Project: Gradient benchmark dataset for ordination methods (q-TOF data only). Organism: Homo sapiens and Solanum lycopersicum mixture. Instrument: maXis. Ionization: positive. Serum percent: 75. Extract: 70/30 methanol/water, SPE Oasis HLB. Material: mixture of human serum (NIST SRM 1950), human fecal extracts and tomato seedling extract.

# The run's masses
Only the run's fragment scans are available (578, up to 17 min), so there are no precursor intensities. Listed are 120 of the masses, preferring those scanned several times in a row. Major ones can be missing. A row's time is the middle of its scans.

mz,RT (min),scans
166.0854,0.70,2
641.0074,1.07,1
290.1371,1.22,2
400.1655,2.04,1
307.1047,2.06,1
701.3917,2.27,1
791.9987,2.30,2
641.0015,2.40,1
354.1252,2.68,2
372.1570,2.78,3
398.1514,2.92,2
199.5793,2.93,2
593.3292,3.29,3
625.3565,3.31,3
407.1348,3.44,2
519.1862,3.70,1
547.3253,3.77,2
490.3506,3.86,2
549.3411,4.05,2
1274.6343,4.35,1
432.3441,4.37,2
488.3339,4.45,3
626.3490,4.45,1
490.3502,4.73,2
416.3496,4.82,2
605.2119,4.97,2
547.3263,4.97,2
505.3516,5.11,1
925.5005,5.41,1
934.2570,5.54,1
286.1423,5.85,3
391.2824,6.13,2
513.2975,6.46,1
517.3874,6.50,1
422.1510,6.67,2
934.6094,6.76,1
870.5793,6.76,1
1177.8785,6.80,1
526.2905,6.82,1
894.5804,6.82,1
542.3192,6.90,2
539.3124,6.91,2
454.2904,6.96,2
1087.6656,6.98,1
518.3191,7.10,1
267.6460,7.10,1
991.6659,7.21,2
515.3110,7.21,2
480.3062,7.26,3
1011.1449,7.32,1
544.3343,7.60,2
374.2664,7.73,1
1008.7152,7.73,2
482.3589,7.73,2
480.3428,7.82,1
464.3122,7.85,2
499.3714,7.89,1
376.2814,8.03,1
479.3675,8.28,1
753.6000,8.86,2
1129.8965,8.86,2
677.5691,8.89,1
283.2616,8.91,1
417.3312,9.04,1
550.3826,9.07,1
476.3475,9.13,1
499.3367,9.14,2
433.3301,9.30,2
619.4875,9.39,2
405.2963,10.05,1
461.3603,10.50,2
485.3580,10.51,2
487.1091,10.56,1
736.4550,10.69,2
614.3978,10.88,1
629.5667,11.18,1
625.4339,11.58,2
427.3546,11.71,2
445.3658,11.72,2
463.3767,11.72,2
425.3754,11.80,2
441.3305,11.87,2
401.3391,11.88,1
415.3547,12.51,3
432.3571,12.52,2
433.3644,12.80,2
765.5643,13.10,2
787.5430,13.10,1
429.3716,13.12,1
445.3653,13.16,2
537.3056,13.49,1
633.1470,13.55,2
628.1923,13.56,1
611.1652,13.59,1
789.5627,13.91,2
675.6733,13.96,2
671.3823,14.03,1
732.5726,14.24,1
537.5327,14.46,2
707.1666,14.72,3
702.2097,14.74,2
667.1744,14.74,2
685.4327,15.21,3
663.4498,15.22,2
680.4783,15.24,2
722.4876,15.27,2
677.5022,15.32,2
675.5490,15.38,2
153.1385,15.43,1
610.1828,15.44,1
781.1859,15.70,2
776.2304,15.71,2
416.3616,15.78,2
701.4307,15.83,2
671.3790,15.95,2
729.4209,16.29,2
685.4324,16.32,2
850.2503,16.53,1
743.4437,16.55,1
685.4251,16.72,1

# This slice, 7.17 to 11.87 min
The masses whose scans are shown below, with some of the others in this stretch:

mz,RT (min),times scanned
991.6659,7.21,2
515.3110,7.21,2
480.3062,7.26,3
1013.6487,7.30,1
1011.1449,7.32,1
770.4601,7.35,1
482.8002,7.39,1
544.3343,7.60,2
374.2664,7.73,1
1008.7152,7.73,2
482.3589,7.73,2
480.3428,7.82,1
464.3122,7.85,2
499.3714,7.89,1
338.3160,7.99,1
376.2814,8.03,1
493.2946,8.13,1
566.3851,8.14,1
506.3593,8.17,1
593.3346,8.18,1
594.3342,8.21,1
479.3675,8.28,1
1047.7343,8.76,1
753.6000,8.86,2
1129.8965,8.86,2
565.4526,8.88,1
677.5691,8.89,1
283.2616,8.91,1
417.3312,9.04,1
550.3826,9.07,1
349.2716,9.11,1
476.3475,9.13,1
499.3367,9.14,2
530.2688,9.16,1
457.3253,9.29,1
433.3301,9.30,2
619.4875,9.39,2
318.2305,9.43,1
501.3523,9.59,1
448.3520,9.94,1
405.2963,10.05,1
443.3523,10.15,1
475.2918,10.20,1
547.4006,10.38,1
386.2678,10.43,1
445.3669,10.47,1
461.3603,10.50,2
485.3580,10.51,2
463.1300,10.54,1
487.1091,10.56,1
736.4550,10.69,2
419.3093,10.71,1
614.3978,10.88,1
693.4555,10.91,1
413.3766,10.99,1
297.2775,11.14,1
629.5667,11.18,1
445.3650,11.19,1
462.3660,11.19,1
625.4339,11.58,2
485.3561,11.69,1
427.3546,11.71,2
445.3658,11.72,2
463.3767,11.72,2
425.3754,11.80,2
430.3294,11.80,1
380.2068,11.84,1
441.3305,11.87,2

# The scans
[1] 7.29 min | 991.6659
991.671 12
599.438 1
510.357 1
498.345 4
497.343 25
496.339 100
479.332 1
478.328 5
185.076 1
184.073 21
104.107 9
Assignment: Composition C48H101N2O14P2+; not identified further. Class: Glycerophospholipids.
Peak formulas, by exact mass: 991.671 = C48H101N2O14P2+ precursor; 184.073 = C5H15NO4P+; 104.107 = C5H14NO+

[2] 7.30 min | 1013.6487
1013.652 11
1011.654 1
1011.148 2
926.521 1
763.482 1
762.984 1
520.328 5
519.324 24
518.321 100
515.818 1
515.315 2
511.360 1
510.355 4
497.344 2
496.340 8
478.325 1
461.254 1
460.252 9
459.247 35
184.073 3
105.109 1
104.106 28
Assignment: Composition C48H100N2NaO14P2+; not identified further. Class: Glycerophospholipids.
Peak formulas, by exact mass: 1013.652 = C48H100N2NaO14P2+ precursor; 104.106 = C5H14NO+

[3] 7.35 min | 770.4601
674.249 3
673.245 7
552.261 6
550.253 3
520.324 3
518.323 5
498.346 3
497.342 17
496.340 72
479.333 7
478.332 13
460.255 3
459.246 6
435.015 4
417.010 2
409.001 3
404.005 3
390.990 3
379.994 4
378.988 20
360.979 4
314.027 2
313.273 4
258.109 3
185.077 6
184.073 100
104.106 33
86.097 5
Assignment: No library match. Formula: undetermined. Fragments with one fitting formula: 104.106 C5H14NO+, 86.097 C5H12N+.

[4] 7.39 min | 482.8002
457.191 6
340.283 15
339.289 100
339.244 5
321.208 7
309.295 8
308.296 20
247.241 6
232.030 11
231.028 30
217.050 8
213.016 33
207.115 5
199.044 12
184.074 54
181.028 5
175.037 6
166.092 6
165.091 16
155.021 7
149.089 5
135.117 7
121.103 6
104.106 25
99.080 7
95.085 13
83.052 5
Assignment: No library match. Formula: undetermined. Fragments with one fitting formula: 135.117 C10H15+, 99.080 C6H11O+, 95.085 C7H11+.

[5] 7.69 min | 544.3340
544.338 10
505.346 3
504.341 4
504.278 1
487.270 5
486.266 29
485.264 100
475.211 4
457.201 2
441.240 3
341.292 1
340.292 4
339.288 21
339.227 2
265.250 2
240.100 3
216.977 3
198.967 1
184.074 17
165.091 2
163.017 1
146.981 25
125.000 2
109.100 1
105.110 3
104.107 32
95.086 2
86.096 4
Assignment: Tentative: LPC 18:1 (C26H52NO7P, [M+Na]+).
Peak formulas, by exact mass: 544.338 = C26H52NNaO7P+ precursor; 485.264 = C23H43NaO7P+ (loss of C3H9N); 339.288 = C21H39O3+; 146.981 = C2H5NaO4P+; 109.100 = C8H13+; 104.107 = C5H14NO+; 95.086 = C7H11+; 86.096 = C5H12N+

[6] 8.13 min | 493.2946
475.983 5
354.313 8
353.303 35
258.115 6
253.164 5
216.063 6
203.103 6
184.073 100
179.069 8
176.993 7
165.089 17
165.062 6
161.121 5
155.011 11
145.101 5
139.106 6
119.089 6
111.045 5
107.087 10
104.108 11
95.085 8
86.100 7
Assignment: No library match. Formula: undetermined. Fragments with one fitting formula: 145.101 C11H13+, 95.085 C7H11+.

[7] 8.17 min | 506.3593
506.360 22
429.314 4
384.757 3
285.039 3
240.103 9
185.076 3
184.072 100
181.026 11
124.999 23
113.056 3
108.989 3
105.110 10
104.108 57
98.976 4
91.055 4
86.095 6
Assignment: Tentatively the lipid LPC O-18:2 (C26H52NO6P, [M+H]+). A better scan would help confirm this.
Peak formulas, by exact mass: 506.360 = C26H53NO6P+ precursor; 184.072 = C5H15NO4P+; 181.026 = C5H10O5P+; 124.999 = C2H6O4P+

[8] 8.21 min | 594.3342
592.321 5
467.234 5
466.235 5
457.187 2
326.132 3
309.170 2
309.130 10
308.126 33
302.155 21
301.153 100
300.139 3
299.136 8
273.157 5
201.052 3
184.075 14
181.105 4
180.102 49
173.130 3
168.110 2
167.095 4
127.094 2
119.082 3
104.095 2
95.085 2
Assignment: Ion C33H45N4O6+, likely [M+H]+ of C33H44N4O6; structure open. Class: Tetrapyrroles and derivatives. What was isolated is the M+1 isotope of that ion.

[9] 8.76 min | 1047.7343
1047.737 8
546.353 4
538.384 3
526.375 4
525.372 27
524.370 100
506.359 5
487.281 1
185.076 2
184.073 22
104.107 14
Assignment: Composition C52H109N2O14P2+; not identified further. Some main peaks are unassigned, so the spectrum may be mixed.

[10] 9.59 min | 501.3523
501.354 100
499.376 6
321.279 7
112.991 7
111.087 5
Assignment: Composition C29H50NaO5+; not identified further. Another ion of the same compound would help confirm this.

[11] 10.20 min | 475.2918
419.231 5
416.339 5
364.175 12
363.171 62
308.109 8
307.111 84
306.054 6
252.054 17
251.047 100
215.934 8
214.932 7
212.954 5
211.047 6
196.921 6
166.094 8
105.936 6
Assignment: Composition C28H44O4P+; not identified further. A better scan would help confirm this.

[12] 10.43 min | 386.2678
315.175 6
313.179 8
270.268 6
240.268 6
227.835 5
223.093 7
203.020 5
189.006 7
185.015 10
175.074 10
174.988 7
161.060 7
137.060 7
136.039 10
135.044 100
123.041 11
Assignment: Ion C24H36NO3+, likely [M+H]+ of C24H35NO3; structure open. Class: Benzodioxoles.
Peak formulas, by exact mass: 313.179 = C20H25O3+ (loss of C4H11N); 161.060 = C10H9O2+; 137.060 = C8H9O2+; 136.039 = C7H6NO2+; 135.044 = C8H7O2+
Possible structures for C24H35NO3 [M+H]+ (probability): 8% CC(C)CNC(=O)CCC=CCCCCCCC=Cc1ccc2c(c1)OCO2 (in silico); 4% CC(C)CNC(=O)C=CCCCCCCCCC=Cc1ccc2c(c1)OCO2; 88% something else

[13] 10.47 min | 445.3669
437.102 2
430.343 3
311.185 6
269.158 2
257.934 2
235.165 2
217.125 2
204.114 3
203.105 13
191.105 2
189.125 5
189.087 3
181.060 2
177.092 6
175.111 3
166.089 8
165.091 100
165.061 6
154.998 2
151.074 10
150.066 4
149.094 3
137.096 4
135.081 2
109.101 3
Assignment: Ion C29H49O3+, likely [M+H]+ of C29H48O3; structure open. Class: Prenol lipids.
Peak formulas, by exact mass: 203.105 = C13H15O2+; 165.091 = C10H13O2+; 151.074 = C9H11O2+; 137.096 = C9H13O+
Possible structures for C29H48O3 [M+H]+ (probability): 9% Cc1c(C)c2c(c(C)c1O)CCC(C)(CCCC(C)CCCC(C)CCCC(C)C=O)O2 (in silico); 4% Cc1c(C)c2c(c(C)c1O)CCC(C)(CCCC(C)CCCC(C)CCCC1(C)CO1)O2 (in silico); 3% Cc1c(C)c2c(c(C)c1O)CC(=O)C(C)(CCCC(C)CCCC(C)CCCC(C)C)O2; 84% something else

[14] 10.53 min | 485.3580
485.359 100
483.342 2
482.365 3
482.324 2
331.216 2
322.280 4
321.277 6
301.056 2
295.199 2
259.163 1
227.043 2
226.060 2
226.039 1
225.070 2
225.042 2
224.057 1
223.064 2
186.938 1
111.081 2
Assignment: Composition C29H50NaO4+; not identified further. Another ion of the same compound would help confirm this.

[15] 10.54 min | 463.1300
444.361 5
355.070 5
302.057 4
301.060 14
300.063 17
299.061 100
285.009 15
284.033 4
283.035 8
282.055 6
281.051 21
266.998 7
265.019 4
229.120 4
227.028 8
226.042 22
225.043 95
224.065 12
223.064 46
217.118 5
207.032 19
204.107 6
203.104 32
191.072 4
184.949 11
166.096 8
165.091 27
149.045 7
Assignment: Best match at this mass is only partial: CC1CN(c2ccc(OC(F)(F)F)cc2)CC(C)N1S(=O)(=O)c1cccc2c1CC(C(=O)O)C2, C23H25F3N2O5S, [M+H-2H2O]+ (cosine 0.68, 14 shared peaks). Formula: undetermined.

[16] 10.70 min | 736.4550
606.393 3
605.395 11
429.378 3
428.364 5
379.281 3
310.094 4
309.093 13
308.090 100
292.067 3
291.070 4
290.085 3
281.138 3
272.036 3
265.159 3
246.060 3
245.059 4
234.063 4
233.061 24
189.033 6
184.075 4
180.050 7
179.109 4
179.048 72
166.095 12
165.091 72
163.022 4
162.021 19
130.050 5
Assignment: Ion C39H66N3O8S+, likely [M+H]+ of C39H65N3O8S; structure open.
Peak formulas, by exact mass: 233.061 = C11H11N3OS+•; 165.091 = C10H13O2+; 162.021 = C5H8NO3S+; 130.050 = C5H8NO3+

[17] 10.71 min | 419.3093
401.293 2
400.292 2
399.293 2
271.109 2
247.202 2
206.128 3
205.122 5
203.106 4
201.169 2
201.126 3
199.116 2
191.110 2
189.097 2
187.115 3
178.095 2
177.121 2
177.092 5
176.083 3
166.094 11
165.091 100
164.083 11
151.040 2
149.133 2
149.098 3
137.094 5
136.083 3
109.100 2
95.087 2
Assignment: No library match. Ranked ion formulas (unconfirmed): C21H43N2O6+ 0.24. Fragments with one fitting formula: 165.091 C10H13O2+.

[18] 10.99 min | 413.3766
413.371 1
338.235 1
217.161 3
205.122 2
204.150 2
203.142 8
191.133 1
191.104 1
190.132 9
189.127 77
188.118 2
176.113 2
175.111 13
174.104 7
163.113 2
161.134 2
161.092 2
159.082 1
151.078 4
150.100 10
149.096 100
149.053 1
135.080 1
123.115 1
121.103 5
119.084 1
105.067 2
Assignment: [M+H-H2O]+ of C29H50O2; a weak lead is alpha-Tocopherol, Cc1c(C)c2c(c(C)c1O)CCC(C)(CCCC(C)CCCC(C)CCCC(C)C)O2 or something close to it. Class: Prenol lipids.
Peak formulas, by exact mass: 203.142 = C14H19O+; 189.127 = C13H17O+; 175.111 = C12H15O+; 149.096 = C10H13O+

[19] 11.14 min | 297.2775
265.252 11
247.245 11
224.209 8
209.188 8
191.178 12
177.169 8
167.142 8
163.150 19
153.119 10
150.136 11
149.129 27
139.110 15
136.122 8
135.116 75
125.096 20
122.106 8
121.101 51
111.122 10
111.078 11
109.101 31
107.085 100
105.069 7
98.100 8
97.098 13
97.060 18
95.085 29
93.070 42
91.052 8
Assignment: Likely the lipid FA 18:1 methyl ester (C19H36O2, [M+H]+).
Peak formulas, by exact mass: 265.252 = C18H33O+ (loss of CH4O); 167.142 = C11H19O+; 135.116 = C10H15+; 125.096 = C8H13O+; 121.101 = C9H13+; 109.101 = C8H13+; 107.085 = C8H11+; 105.069 = C8H9+; 95.085 = C7H11+; 93.070 = C7H9+

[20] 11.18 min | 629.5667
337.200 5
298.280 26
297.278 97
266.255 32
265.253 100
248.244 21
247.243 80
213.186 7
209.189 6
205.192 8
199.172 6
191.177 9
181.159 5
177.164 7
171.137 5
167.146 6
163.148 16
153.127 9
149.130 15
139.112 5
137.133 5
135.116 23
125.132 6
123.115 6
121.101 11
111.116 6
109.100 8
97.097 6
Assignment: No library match. Formula: undetermined. Fragments with one fitting formula: 163.148 C12H19+, 153.127 C10H17O+, 139.112 C9H15O+, 135.116 C10H15+, 125.132 C9H17+, 121.101 C9H13+, 111.116 C8H15+, 109.100 C8H13+.

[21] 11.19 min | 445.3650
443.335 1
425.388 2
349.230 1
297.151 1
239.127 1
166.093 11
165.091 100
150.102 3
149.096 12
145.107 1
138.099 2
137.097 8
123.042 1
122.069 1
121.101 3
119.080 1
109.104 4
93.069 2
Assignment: Ion C29H49O3+, likely [M+H]+ of C29H48O3; structure open. Class: Prenol lipids. A better scan would help confirm this.
Peak formulas, by exact mass: 165.091 = C10H13O2+; 149.096 = C10H13O+
Possible structures for C29H48O3 [M+H]+ (probability): 15% Cc1c(C)c2c(c(C)c1O)CC(=O)C(C)(CCCC(C)CCCC(C)CCCC(C)C)O2; 6% Cc1c(C)c2c(c(C)c1O)CCC(C)(CCCC(C)CCCC(C)CCCC1(C)CO1)O2 (in silico); 79% something else

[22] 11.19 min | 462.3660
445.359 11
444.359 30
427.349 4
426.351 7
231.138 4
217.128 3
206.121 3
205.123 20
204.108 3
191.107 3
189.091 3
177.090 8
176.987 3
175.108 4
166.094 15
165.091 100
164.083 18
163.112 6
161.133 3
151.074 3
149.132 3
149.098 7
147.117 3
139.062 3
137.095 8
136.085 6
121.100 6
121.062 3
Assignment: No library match. Ranked ion formulas (unconfirmed): C25H53NO4P+ 0.08. Fragments with one fitting formula: 121.100 C9H13+.

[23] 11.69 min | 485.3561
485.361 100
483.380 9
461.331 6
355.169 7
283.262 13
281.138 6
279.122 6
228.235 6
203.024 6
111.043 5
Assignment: Composition C29H50NaO4+; not identified further. Another ion of the same compound would help confirm this.

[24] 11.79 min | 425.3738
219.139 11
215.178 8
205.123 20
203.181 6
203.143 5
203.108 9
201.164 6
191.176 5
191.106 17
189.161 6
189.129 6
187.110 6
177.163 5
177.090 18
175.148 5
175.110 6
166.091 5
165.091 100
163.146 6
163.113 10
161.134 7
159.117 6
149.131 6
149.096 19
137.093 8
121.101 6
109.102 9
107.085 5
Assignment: Tentative composition C30H49O+. A better scan would help confirm this. Some main peaks are unassigned, so the spectrum may be mixed.

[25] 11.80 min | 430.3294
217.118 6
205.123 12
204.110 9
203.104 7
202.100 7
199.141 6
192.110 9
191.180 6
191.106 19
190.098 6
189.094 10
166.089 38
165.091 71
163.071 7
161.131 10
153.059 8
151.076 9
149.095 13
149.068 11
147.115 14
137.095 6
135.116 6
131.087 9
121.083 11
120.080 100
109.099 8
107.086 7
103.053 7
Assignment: Likely the lipid FA 18:1 amide of phenylalanine (C27H43NO3, [M+H]+).
Peak formulas, by exact mass: 205.123 = C13H17O2+; 191.106 = C12H15O2+; 165.091 = C10H13O2+; 151.076 = C9H11O2+; 149.095 = C10H13O+; 147.115 = C11H15+; 137.095 = C9H13O+; 135.116 = C10H15+; 120.080 = C8H10N+; 107.086 = C8H11+

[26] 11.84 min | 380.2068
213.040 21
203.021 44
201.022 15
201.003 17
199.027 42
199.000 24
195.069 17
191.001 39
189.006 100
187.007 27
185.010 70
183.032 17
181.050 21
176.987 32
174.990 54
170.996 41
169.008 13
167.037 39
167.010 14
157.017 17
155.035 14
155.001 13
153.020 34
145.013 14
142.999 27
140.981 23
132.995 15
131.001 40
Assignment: Reads as metal adduct ion.

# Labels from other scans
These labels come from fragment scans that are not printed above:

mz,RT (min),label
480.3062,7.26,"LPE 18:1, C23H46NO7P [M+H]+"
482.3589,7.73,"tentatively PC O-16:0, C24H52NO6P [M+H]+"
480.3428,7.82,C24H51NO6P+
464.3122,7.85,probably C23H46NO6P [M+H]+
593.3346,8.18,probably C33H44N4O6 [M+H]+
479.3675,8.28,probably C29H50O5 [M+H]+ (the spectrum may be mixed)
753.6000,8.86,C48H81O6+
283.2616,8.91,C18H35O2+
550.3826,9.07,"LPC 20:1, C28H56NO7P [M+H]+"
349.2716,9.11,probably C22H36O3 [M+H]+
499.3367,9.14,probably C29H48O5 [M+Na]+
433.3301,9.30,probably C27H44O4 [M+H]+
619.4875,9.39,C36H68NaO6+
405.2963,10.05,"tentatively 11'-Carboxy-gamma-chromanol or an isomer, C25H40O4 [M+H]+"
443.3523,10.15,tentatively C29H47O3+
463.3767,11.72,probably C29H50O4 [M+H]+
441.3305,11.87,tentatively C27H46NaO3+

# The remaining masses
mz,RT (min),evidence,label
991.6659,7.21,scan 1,C48H101N2O14P2+
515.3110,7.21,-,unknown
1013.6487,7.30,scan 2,C48H100N2NaO14P2+
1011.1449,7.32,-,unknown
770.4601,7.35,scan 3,unknown
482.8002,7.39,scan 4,unknown
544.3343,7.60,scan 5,"tentatively LPC 18:1 or an isomer, C26H52NO7P [M+Na]+"
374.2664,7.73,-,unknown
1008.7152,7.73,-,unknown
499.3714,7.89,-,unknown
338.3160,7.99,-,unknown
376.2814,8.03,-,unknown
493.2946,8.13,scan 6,unknown
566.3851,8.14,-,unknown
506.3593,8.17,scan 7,"tentatively LPC O-18:2, C26H52NO6P [M+H]+"
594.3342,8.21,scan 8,perhaps an isotope peak of C33H45N4O6+
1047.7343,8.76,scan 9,probably C52H109N2O14P2+ (the spectrum may be mixed)
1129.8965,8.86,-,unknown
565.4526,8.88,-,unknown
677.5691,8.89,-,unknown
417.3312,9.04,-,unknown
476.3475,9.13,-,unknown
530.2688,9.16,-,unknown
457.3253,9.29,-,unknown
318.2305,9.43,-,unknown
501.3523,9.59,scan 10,probably C29H50NaO5+
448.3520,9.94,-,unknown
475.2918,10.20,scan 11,probably C28H44O4P+
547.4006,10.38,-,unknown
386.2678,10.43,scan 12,probably C24H35NO3 [M+H]+
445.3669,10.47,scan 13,probably C29H48O3 [M+H]+
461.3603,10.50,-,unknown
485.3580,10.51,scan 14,probably C29H50NaO4+
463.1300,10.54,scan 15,unknown
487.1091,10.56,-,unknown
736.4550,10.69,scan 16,probably C39H65N3O8S [M+H]+
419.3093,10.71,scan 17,unknown
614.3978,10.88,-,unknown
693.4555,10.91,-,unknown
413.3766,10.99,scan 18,"tentatively alpha-Tocopherol or an isomer, C29H50O2 [M+H-H2O]+"
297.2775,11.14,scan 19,"likely FA 18:1 methyl ester, C19H36O2 [M+H]+"
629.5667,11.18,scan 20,unknown
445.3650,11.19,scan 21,probably C29H48O3 [M+H]+
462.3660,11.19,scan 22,unknown
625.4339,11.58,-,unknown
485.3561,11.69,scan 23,probably C29H50NaO4+
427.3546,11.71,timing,probably [M+H-2H2O]+ of the molecule that gives 463.3767 (C29H50O4)
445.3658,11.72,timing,probably [M+H-H2O]+ of the molecule that gives 463.3767 (C29H50O4)
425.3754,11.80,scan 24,tentatively C30H49O+ (the spectrum may be mixed)
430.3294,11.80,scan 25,"likely FA 18:1 amide of phenylalanine, C27H43NO3 [M+H]+"
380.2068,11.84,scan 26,probably a metal adduct ion

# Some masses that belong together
- At 11.72 min, 3 masses probably come from one molecule, C29H50O4: 463.3767 [M+H]+, 445.3658 [M+H-H2O]+ and 427.3546 [M+H-2H2O]+.